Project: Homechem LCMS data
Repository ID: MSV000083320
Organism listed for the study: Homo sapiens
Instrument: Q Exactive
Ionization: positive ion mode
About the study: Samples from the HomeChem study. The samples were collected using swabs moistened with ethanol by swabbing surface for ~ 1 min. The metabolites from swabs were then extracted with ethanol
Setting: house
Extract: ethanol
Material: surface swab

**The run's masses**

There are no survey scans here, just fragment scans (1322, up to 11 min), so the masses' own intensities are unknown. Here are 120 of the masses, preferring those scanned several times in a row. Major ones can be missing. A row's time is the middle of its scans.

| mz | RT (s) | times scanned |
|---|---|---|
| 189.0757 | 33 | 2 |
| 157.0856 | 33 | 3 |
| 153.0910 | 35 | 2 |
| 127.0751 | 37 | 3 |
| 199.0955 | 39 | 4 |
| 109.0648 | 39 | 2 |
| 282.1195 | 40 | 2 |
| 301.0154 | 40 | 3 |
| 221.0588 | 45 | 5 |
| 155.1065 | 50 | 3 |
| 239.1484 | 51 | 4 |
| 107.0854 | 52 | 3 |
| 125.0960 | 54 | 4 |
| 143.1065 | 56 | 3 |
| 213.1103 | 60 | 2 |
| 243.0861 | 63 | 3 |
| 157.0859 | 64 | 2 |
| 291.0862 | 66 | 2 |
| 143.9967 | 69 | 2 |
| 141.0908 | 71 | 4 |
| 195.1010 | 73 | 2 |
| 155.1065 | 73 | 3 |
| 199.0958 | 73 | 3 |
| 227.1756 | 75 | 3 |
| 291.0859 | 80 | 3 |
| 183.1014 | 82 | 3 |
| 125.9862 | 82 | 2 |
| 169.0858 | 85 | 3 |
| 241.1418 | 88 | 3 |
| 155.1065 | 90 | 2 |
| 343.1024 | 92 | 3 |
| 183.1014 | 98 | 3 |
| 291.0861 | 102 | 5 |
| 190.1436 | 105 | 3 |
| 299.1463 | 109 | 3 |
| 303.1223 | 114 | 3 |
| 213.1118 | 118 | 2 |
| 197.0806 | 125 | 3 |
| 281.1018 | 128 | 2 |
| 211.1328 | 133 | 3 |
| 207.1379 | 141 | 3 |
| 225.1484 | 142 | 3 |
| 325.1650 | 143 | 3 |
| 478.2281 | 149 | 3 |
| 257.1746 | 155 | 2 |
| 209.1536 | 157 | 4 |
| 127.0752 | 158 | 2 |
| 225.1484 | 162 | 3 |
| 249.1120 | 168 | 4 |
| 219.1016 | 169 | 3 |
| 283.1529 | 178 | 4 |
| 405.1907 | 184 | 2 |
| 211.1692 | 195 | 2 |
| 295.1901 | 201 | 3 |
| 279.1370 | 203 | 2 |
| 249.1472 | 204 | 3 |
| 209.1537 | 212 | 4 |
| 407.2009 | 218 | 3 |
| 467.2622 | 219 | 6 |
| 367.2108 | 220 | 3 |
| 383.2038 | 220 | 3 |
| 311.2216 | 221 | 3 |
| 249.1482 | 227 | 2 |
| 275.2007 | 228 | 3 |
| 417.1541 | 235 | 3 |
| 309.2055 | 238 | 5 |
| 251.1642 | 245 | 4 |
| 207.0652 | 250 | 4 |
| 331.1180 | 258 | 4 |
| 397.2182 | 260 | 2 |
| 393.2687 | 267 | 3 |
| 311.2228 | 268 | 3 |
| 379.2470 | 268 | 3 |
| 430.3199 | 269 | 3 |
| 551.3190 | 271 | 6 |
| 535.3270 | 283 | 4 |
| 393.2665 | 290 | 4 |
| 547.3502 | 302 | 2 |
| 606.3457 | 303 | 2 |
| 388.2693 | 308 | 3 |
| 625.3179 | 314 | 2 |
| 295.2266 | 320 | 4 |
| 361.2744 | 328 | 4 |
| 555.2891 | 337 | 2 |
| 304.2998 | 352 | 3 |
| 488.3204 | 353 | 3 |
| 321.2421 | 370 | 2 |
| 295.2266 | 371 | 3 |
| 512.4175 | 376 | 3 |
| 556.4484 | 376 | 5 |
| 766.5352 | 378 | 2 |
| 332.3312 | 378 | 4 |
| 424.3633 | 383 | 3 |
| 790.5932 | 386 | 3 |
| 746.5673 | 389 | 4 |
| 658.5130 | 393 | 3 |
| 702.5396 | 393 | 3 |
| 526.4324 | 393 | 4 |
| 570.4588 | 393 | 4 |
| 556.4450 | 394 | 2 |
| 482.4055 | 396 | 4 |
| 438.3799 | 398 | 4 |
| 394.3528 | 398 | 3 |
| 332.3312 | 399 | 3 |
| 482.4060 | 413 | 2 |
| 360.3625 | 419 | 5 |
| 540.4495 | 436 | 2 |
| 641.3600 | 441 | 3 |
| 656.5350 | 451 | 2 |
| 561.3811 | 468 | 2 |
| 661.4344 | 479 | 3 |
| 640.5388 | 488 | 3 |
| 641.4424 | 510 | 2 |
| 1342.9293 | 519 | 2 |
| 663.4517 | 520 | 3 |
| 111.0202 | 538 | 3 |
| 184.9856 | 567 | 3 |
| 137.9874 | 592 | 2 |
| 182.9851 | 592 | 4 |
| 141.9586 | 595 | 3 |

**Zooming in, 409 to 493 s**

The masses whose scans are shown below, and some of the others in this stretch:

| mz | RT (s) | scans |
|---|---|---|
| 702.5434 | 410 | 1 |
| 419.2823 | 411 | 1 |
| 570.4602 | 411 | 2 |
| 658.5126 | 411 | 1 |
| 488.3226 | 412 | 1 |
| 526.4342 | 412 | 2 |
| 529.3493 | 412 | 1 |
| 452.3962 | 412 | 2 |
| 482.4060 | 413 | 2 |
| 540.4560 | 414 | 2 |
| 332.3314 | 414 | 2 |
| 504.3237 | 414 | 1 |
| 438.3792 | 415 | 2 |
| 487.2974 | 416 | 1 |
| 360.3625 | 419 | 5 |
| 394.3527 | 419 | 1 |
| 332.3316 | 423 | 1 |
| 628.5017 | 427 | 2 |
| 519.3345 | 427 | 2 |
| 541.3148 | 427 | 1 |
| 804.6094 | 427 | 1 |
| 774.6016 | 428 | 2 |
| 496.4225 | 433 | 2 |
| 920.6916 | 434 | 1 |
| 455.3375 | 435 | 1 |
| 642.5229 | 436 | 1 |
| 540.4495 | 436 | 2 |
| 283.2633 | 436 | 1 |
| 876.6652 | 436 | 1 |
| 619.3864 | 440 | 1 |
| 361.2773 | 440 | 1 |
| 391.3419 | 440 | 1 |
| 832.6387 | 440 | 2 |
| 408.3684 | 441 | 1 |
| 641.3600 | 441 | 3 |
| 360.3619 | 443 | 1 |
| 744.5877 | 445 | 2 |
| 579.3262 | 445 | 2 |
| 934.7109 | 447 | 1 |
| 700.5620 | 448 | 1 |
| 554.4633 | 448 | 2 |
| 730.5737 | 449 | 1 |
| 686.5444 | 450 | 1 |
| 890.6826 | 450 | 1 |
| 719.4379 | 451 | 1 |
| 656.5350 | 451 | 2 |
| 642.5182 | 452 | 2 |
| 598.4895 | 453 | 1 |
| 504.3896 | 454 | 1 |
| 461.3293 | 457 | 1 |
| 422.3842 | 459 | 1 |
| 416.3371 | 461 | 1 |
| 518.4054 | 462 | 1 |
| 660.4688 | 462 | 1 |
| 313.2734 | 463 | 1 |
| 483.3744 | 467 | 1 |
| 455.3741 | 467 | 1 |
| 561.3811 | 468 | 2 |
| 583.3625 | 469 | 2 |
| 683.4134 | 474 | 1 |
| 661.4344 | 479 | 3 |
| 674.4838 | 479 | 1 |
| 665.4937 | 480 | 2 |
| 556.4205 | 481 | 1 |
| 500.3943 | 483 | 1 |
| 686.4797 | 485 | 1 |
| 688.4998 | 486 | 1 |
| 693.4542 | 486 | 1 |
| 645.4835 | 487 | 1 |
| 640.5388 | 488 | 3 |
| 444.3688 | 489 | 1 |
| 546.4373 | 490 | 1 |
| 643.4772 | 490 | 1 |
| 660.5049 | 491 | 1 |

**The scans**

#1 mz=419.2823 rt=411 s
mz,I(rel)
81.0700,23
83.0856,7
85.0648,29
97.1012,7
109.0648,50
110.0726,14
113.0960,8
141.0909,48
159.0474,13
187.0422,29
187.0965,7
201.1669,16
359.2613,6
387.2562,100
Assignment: Precursor loses CH4O to 387.2562. Small ions: 141.0909 C8H13O2+, 113.0960 C7H13O+, 109.0648 C7H9O+, 97.1012 C7H13+, 85.0648 C5H9O+, 83.0856 C6H11+, 81.0700 C6H9+. Formula candidates: C22H43O5S+, score 0.42.

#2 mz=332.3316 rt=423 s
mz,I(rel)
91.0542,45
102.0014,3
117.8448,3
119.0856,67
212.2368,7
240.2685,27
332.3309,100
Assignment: Tentative composition C23H42N+. (p = 0.79).
Candidates for C23H42N [M]+, with the chance of each: dodecyl-[(4-ethylphenyl)methyl]-dimethylazanium, CCCCCCCCCCCC[N+](C)(C)Cc1ccc(CC)cc1 (0.27); Benzyl-dimethyl-tetradecylammonium, CCCCCCCCCCCCCC[N+](C)(C)Cc1ccccc1 (0.08); dodecyl-dimethyl-(1-phenylpropan-2-yl)azanium, CCCCCCCCCCCC[N+](C)(C)C(C)Cc1ccccc1 (0.06); other (0.59)
Assigned peaks: 91.0542 C7H7+; 119.0856 C9H11+; 212.2368 C14H30N+; 240.2685 C16H34N+ loss of C7H8; 332.3309 precursor

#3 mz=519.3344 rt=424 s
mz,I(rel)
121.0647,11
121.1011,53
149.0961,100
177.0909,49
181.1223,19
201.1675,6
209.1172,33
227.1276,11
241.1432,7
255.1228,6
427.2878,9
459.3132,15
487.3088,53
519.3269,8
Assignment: Precursor loses CH4O to 487.3088, C2H4O2 to 459.3132. Small ions: 149.0961 C10H13O+, 121.1011 C9H13+, 121.0647 C8H9O+. Formula candidates: C27H51O7S+, score 0.29.

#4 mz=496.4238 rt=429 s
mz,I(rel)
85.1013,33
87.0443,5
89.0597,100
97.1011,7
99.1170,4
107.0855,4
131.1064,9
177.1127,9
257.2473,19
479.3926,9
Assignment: Small ions: 131.1064 C7H15O2+, 97.1011 C7H13+, 89.0597 C4H9O2+, 85.1013 C6H13+. Possible markers: 89.0597 (polyethylene glycol unit).

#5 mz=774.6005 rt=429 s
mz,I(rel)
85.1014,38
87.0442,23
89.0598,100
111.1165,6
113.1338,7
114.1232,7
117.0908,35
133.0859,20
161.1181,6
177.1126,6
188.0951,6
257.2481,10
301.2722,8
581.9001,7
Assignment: Small ions: 133.0859 C6H13O3+, 117.0908 C6H13O2+, 111.1165 C8H15+, 89.0598 C4H9O2+, 87.0442 C4H7O2+, 85.1014 C6H13+. Possible markers: 133.0859 (polyethylene glycol unit), 89.0598 (polyethylene glycol unit).

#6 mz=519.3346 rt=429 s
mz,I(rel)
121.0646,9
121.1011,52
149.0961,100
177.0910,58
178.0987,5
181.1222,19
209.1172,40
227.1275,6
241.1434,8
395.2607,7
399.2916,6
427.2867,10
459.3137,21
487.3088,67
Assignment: Precursor loses CH4O to 487.3088, C2H4O2 to 459.3137. Small ions: 149.0961 C10H13O+, 121.1011 C9H13+, 121.0646 C8H9O+. Formula candidates: C27H51O7S+, score 0.35.

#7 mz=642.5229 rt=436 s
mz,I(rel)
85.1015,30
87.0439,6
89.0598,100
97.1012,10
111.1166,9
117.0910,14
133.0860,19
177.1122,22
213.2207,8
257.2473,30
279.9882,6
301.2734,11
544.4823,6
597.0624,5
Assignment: Small ions: 133.0860 C6H13O3+, 117.0910 C6H13O2+, 111.1166 C8H15+, 97.1012 C7H13+, 89.0598 C4H9O2+, 87.0439 C4H7O2+, 85.1015 C6H13+. Possible markers: 133.0860 (polyethylene glycol unit), 89.0598 (polyethylene glycol unit).

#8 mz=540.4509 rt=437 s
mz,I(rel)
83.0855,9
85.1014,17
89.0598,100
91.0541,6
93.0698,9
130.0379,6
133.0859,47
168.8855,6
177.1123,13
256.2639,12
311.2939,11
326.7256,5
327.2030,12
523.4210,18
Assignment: Small ions: 133.0859 C6H13O3+, 93.0698 C7H9+, 91.0541 C7H7+, 89.0598 C4H9O2+, 85.1014 C6H13+, 83.0855 C6H11+. Possible markers: 133.0859 (polyethylene glycol unit), 89.0598 (polyethylene glycol unit).

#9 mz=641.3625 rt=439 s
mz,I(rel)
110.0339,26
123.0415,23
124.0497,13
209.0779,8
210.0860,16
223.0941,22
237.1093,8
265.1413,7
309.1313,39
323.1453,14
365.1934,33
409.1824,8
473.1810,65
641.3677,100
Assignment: Not annotated.

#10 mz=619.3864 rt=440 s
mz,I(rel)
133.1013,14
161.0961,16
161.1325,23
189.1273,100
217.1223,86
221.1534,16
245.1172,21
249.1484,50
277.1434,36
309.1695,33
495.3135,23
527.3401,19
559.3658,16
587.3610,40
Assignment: Precursor loses CH4O to 587.3610, C2H4O2 to 559.3658. Small ions: 161.1325 C12H17+, 133.1013 C10H13+.

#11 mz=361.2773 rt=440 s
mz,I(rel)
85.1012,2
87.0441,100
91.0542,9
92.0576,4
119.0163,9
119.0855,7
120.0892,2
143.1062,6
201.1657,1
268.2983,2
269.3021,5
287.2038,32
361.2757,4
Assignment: Formula candidates: C20H41O3S+, score 0.51. Top candidate: [M+H]+ of C20H40O3S. Assuming C20H41O3S+: assigned ions: 287.2038 C16H31O2S+, 143.1062 C8H15O2+, 119.0855 C9H11+, 119.0163 C4H7O2S+, 91.0542 C7H7+, 87.0441 C4H7O2+.

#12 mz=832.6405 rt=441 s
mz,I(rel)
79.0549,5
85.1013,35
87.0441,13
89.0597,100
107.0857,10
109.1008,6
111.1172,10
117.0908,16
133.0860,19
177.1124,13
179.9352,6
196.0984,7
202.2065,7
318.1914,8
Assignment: Small ions: 133.0860 C6H13O3+, 117.0908 C6H13O2+, 111.1172 C8H15+, 109.1008 C8H13+, 107.0857 C8H11+, 89.0597 C4H9O2+, 87.0441 C4H7O2+, 85.1013 C6H13+. Possible markers: 133.0860 (polyethylene glycol unit), 89.0597 (polyethylene glycol unit).

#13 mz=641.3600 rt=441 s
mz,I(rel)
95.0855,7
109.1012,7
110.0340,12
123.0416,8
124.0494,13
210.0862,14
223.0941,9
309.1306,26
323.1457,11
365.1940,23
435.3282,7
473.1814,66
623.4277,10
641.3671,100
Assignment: Small ions: 109.1012 C8H13+, 95.0855 C7H11+.

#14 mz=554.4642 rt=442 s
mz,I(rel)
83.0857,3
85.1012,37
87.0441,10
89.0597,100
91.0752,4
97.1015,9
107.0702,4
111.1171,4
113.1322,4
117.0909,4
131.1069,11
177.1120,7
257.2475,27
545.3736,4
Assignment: C29H64NO8+; most likely C29H60O8 as [M+NH4]+. No structure assigned. (p = 0.99).
Assigned peaks: 85.1012 C6H13+; 87.0441 C4H7O2+; 91.0752 C4H11O2+; 97.1015 C7H13+; 111.1171 C8H15+; 131.1069 C7H15O2+; 257.2475 C16H33O2+

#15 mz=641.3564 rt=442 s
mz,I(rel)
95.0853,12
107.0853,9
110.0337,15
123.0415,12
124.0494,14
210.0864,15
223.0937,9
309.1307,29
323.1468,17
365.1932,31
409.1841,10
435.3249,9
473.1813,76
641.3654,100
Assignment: Small ions: 107.0853 C8H11+, 95.0853 C7H11+.

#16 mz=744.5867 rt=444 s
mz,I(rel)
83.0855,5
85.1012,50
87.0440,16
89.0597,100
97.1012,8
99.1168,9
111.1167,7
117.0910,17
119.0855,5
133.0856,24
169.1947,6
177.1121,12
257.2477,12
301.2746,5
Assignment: Tentatively CCCCCCCCCCCCCCCCOCCOCCOCCOCCOCCOCCOCCOCCOCCOCCOCCO or a related isomer (C38H78O12, [M+NH4]+). (p = 0.52).
Assigned peaks: 83.0855 C6H11+; 85.1012 C6H13+; 87.0440 C4H7O2+; 89.0597 C4H9O2+; 97.1012 C7H13+; 99.1168 C7H15+; 111.1167 C8H15+; 117.0910 C6H13O2+; 119.0855 C9H11+; 133.0856 C6H13O3+; 169.1947 C12H25+; 177.1121 C8H17O4+; 257.2477 C16H33O2+; 301.2746 C18H37O3+

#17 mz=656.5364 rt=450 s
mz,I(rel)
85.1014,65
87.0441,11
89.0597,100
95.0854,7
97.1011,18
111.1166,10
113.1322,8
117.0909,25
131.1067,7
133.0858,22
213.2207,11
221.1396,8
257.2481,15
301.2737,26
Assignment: Small ions: 133.0858 C6H13O3+, 131.1067 C7H15O2+, 117.0909 C6H13O2+, 113.1322 C8H17+, 111.1166 C8H15+, 97.1011 C7H13+, 95.0854 C7H11+, 89.0597 C4H9O2+, 87.0441 C4H7O2+, 85.1014 C6H13+. Possible markers: 133.0858 (polyethylene glycol unit), 89.0597 (polyethylene glycol unit).

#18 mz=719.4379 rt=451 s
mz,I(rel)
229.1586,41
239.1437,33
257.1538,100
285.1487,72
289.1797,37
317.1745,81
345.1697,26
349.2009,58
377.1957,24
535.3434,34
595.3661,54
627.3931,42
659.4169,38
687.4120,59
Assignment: Precursor loses CH4O to 687.4120, C2H4O2 to 659.4169.

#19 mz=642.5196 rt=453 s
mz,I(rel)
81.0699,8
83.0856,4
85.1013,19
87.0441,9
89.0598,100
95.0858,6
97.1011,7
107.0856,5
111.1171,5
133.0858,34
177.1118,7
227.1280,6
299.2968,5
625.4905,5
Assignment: Small ions: 133.0858 C6H13O3+, 97.1011 C7H13+, 95.0858 C7H11+, 89.0598 C4H9O2+, 87.0441 C4H7O2+, 85.1013 C6H13+, 81.0699 C6H9+. Possible markers: 133.0858 (polyethylene glycol unit), 89.0598 (polyethylene glycol unit).

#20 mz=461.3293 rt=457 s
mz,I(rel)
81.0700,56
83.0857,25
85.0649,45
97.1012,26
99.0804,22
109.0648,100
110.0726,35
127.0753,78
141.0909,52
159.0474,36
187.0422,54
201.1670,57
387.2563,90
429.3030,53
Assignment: Tentative composition C25H49O5S+. (p = 0.59).
Assigned peaks: 81.0700 C6H9+; 83.0857 C6H11+; 85.0649 C5H9O+; 97.1012 C7H13+; 99.0804 C6H11O+; 109.0648 C7H9O+; 127.0753 C7H11O2+; 141.0909 C8H13O2+; 159.0474 C7H11O2S+; 187.0422 C8H11O3S+; 201.1670 C12H25S+; 387.2563 C21H39O4S+ loss of C4H10O; 429.3030 C24H45O4S+ loss of CH4O

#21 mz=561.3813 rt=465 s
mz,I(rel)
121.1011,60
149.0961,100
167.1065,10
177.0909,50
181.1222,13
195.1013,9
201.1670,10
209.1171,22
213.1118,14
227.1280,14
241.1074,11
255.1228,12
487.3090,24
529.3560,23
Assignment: Precursor loses CH4O to 529.3560. Small ions: 149.0961 C10H13O+, 121.1011 C9H13+. Formula candidates: C30H57O7S+, score 0.21.

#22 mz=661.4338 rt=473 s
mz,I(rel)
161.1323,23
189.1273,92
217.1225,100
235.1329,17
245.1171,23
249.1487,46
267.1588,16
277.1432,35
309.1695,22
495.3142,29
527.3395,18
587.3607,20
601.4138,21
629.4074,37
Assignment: Precursor loses CH4O to 629.4074, C2H4O2 to 601.4138. Small ions: 161.1323 C12H17+.

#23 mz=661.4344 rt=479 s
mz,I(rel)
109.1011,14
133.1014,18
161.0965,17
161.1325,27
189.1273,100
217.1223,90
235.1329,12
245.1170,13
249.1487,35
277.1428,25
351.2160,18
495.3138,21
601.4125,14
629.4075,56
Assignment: Precursor loses CH4O to 629.4075, C2H4O2 to 601.4125. Small ions: 161.1325 C12H17+, 133.1014 C10H13+, 109.1011 C8H13+.

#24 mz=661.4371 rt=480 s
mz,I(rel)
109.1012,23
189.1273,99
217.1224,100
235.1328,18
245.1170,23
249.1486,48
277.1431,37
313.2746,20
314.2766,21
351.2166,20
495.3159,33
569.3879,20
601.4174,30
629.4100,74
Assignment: Precursor loses CH4O to 629.4100, C2H4O2 to 601.4174. Formula candidates: C31H65O14+, score 0.59. Top candidate: [M+H]+ of C31H64O14. Assuming C31H65O14+: peaks explained: 629.4100 C30H61O13+, 601.4174 C29H61O12+, 569.3879 C28H57O11+, 351.2166 C20H31O5+, 313.2746 C19H37O3+, 277.1431 C16H21O4+, 249.1486 C15H21O3+, 245.1170 C15H17O3+, 235.1328 C14H19O3+, 217.1224 C14H17O2+, 189.1273 C13H17O+, 109.1012 C8H13+.

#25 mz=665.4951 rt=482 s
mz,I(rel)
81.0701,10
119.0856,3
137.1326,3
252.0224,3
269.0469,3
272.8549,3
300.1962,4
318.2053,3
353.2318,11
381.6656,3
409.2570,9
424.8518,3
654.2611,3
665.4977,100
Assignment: Tentative composition C37H70NaO8+. A better scan would help confirm this. (p = 0.76).
Assigned peaks: 81.0701 C6H9+; 119.0856 C9H11+; 137.1326 C10H17+; 353.2318 C20H33O5+; 409.2570 C21H38NaO6+; 665.4977 precursor

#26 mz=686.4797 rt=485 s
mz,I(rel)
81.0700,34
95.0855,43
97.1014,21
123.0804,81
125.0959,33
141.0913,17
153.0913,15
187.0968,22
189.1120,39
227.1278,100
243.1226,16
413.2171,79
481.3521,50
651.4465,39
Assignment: Small ions: 153.0913 C9H13O2+, 141.0913 C8H13O2+, 125.0959 C8H13O+, 123.0804 C8H11O+, 97.1014 C7H13+, 95.0855 C7H11+, 81.0700 C6H9+.

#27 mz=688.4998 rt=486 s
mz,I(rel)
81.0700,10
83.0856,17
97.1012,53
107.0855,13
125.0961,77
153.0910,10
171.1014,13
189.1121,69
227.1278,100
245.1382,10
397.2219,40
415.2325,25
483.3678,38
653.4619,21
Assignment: Tentative composition C37H70NO10+.
Assigned peaks: 81.0700 C6H9+; 83.0856 C6H11+; 97.1012 C7H13+; 107.0855 C8H11+; 125.0961 C8H13O+; 153.0910 C9H13O2+; 171.1014 C9H15O3+; 189.1121 C9H17O4+; 227.1278 C12H19O4+; 245.1382 C12H21O5+; 415.2325 C21H35O8+; 483.3678 C28H51O6+; 653.4619 C37H65O9+ loss of H2O + NH3

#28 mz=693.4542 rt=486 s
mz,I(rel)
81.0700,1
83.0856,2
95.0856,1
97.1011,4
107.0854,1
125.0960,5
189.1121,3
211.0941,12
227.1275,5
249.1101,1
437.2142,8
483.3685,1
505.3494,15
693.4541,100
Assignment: Tentative composition C37H66NaO10+.
Assigned peaks: 81.0700 C6H9+; 83.0856 C6H11+; 95.0856 C7H11+; 97.1011 C7H13+; 107.0854 C8H11+; 125.0960 C8H13O+; 189.1121 C9H17O4+; 211.0941 C9H16NaO4+; 227.1275 C12H19O4+; 249.1101 C12H18NaO4+; 437.2142 C21H34NaO8+; 483.3685 C28H51O6+; 505.3494 C28H50NaO6+; 693.4541 precursor

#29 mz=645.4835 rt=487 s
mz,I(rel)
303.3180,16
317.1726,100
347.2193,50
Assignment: Tentative composition C36H67O9+. The selected precursor is its M+2 isotope peak.

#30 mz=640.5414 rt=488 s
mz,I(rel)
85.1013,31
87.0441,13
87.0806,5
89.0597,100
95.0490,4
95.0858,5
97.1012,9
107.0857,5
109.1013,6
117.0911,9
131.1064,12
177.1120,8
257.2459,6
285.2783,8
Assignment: Small ions: 131.1064 C7H15O2+, 117.0911 C6H13O2+, 109.1013 C8H13+, 107.0857 C8H11+, 97.1012 C7H13+, 89.0597 C4H9O2+, 87.0441 C4H7O2+, 85.1013 C6H13+. Possible markers: 89.0597 (polyethylene glycol unit). Formula candidates: C40H70N3O3+, score 0.08.

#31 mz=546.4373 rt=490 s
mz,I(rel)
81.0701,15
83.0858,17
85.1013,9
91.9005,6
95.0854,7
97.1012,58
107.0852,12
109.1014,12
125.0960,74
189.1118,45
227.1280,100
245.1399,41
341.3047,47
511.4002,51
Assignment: C30H60NO7+; most likely C30H56O7 as [M+NH4]+. No structure assigned. (p = 0.97).
Assigned peaks: 81.0701 C6H9+; 83.0858 C6H11+; 85.1013 C6H13+; 95.0854 C7H11+; 97.1012 C7H13+; 107.0852 C8H11+; 109.1014 C8H13+; 125.0960 C8H13O+; 189.1118 C9H17O4+; 227.1280 C12H19O4+; 341.3047 C21H41O3+; 511.4002 C30H55O6+ loss of H2O + NH3

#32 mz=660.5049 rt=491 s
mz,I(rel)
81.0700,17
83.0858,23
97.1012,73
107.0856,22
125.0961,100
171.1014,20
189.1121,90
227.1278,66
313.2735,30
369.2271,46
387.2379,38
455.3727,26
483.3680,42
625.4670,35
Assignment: Tentative composition C36H70NO9+.
Assigned peaks: 81.0700 C6H9+; 83.0858 C6H11+; 97.1012 C7H13+; 107.0856 C8H11+; 125.0961 C8H13O+; 171.1014 C9H15O3+; 189.1121 C9H17O4+; 227.1278 C12H19O4+; 313.2735 C19H37O3+; 387.2379 C20H35O7+; 455.3727 C27H51O5+; 483.3680 C28H51O6+; 625.4670 C36H65O8+ loss of H2O + NH3

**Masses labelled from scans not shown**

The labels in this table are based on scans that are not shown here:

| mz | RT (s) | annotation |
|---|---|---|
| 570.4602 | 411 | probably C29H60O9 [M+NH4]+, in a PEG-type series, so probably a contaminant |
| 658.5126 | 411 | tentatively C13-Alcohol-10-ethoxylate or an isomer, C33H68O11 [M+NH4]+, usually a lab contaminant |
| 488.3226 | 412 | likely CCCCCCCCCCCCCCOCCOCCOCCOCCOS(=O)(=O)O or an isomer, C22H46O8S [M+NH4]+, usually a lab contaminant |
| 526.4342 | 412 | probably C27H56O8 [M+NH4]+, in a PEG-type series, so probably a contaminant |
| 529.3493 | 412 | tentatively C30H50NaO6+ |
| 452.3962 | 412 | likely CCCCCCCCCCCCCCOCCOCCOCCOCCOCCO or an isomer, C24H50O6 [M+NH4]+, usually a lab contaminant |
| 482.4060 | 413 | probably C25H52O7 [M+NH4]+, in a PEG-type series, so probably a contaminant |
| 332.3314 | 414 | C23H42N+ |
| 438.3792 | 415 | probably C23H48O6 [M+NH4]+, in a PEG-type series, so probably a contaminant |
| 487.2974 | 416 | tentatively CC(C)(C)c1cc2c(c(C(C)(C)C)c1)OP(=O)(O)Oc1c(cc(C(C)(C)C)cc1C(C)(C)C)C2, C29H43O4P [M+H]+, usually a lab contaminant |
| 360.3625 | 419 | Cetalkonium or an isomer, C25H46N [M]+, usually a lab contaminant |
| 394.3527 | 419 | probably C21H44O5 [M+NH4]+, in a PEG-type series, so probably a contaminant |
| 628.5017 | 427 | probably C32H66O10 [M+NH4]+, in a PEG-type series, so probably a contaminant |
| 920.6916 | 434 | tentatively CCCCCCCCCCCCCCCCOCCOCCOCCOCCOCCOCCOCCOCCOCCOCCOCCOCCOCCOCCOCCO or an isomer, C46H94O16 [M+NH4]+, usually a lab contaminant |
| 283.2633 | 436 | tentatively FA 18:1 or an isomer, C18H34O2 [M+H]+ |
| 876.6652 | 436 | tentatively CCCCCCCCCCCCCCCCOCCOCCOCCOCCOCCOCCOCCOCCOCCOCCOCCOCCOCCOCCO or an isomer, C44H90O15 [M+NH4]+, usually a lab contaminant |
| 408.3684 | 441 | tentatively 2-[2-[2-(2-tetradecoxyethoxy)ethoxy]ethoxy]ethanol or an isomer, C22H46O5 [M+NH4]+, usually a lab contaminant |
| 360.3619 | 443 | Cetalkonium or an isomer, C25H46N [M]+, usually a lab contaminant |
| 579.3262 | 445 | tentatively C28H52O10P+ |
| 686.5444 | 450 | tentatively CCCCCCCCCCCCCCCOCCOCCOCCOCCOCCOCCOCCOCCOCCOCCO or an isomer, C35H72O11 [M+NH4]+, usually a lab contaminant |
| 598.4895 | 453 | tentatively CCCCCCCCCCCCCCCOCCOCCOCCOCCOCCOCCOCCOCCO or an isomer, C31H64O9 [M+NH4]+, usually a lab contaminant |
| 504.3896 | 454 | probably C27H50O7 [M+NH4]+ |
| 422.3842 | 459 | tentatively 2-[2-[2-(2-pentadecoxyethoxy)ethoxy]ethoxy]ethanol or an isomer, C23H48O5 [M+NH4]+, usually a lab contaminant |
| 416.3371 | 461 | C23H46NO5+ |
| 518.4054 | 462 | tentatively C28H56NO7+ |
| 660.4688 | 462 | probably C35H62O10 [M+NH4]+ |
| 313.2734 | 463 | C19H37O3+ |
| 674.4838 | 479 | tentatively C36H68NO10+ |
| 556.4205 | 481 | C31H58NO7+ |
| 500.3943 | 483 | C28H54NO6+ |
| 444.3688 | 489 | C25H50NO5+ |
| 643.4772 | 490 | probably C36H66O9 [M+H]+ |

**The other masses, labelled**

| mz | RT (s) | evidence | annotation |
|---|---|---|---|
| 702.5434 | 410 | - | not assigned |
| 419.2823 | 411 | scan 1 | not assigned |
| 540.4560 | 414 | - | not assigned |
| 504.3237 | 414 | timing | probably [M+NH4]+ of the molecule that gives 487.2974 (C29H43O4P), usually a lab contaminant |
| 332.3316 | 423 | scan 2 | tentatively C23H42N+ |
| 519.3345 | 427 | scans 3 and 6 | not assigned |
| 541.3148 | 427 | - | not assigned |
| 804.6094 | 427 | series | probably an ethoxylated polymer, one of a series with steps of C2H4O |
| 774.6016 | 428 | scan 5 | not assigned |
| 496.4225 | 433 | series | probably an ethoxylated polymer, one of a series with steps of C2H4O |
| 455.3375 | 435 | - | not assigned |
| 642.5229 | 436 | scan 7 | not assigned |
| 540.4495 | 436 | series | probably an ethoxylated polymer, one of a series with steps of C2H4O |
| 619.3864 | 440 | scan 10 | not assigned |
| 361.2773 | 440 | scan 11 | not assigned |
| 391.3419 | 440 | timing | probably [M+H]+ of the molecule that gives 408.3684 (C22H46O5), usually a lab contaminant |
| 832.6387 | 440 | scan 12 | not assigned |
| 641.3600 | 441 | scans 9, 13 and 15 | not assigned |
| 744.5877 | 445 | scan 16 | tentatively CCCCCCCCCCCCCCCCOCCOCCOCCOCCOCCOCCOCCOCCOCCOCCOCCO or an isomer, C38H78O12 [M+NH4]+, usually a lab contaminant |
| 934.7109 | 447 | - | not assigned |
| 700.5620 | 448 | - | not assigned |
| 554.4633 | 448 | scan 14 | probably C29H60O8 [M+NH4]+, in a PEG-type series, so probably a contaminant |
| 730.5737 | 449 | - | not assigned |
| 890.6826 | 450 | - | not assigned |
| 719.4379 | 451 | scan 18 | not assigned |
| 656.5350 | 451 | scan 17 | not assigned |
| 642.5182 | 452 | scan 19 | not assigned |
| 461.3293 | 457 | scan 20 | tentatively C25H49O5S+ |
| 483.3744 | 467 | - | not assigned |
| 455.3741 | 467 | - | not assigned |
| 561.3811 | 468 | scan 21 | not assigned |
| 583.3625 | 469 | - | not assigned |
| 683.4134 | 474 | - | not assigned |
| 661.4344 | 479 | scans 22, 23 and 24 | not assigned |
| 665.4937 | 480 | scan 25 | tentatively C37H70NaO8+ |
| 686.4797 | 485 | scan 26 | not assigned |
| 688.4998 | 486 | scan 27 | tentatively C37H70NO10+ |
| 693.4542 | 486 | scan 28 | tentatively C37H66NaO10+ |
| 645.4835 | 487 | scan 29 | perhaps an isotope peak of C36H67O9+ |
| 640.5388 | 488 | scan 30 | not assigned |
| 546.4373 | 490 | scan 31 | probably C30H56O7 [M+NH4]+ |
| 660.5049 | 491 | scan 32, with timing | probably [M+NH4]+ of the molecule that gives 643.4772 (C36H66O9) |

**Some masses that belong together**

- At 416 s, 2 masses probably come from one molecule, tentatively CC(C)(C)c1cc2c(c(C(C)(C)C)c1)OP(=O)(O)Oc1c(cc(C(C)(C)C)cc1C(C)(C)C)C2 (C29H43O4P), usually a lab contaminant: 487.2974 [M+H]+ and 504.3237 [M+NH4]+.
- At 441 s, 2 masses probably come from one molecule, tentatively 2-[2-[2-(2-tetradecoxyethoxy)ethoxy]ethoxy]ethanol or an isomer (C22H46O5), usually a lab contaminant: 408.3684 [M+NH4]+ and 391.3419 [M+H]+.
- At 490 s, 2 masses probably come from one molecule, C36H66O9: 643.4772 [M+H]+ and 660.5049 [M+NH4]+.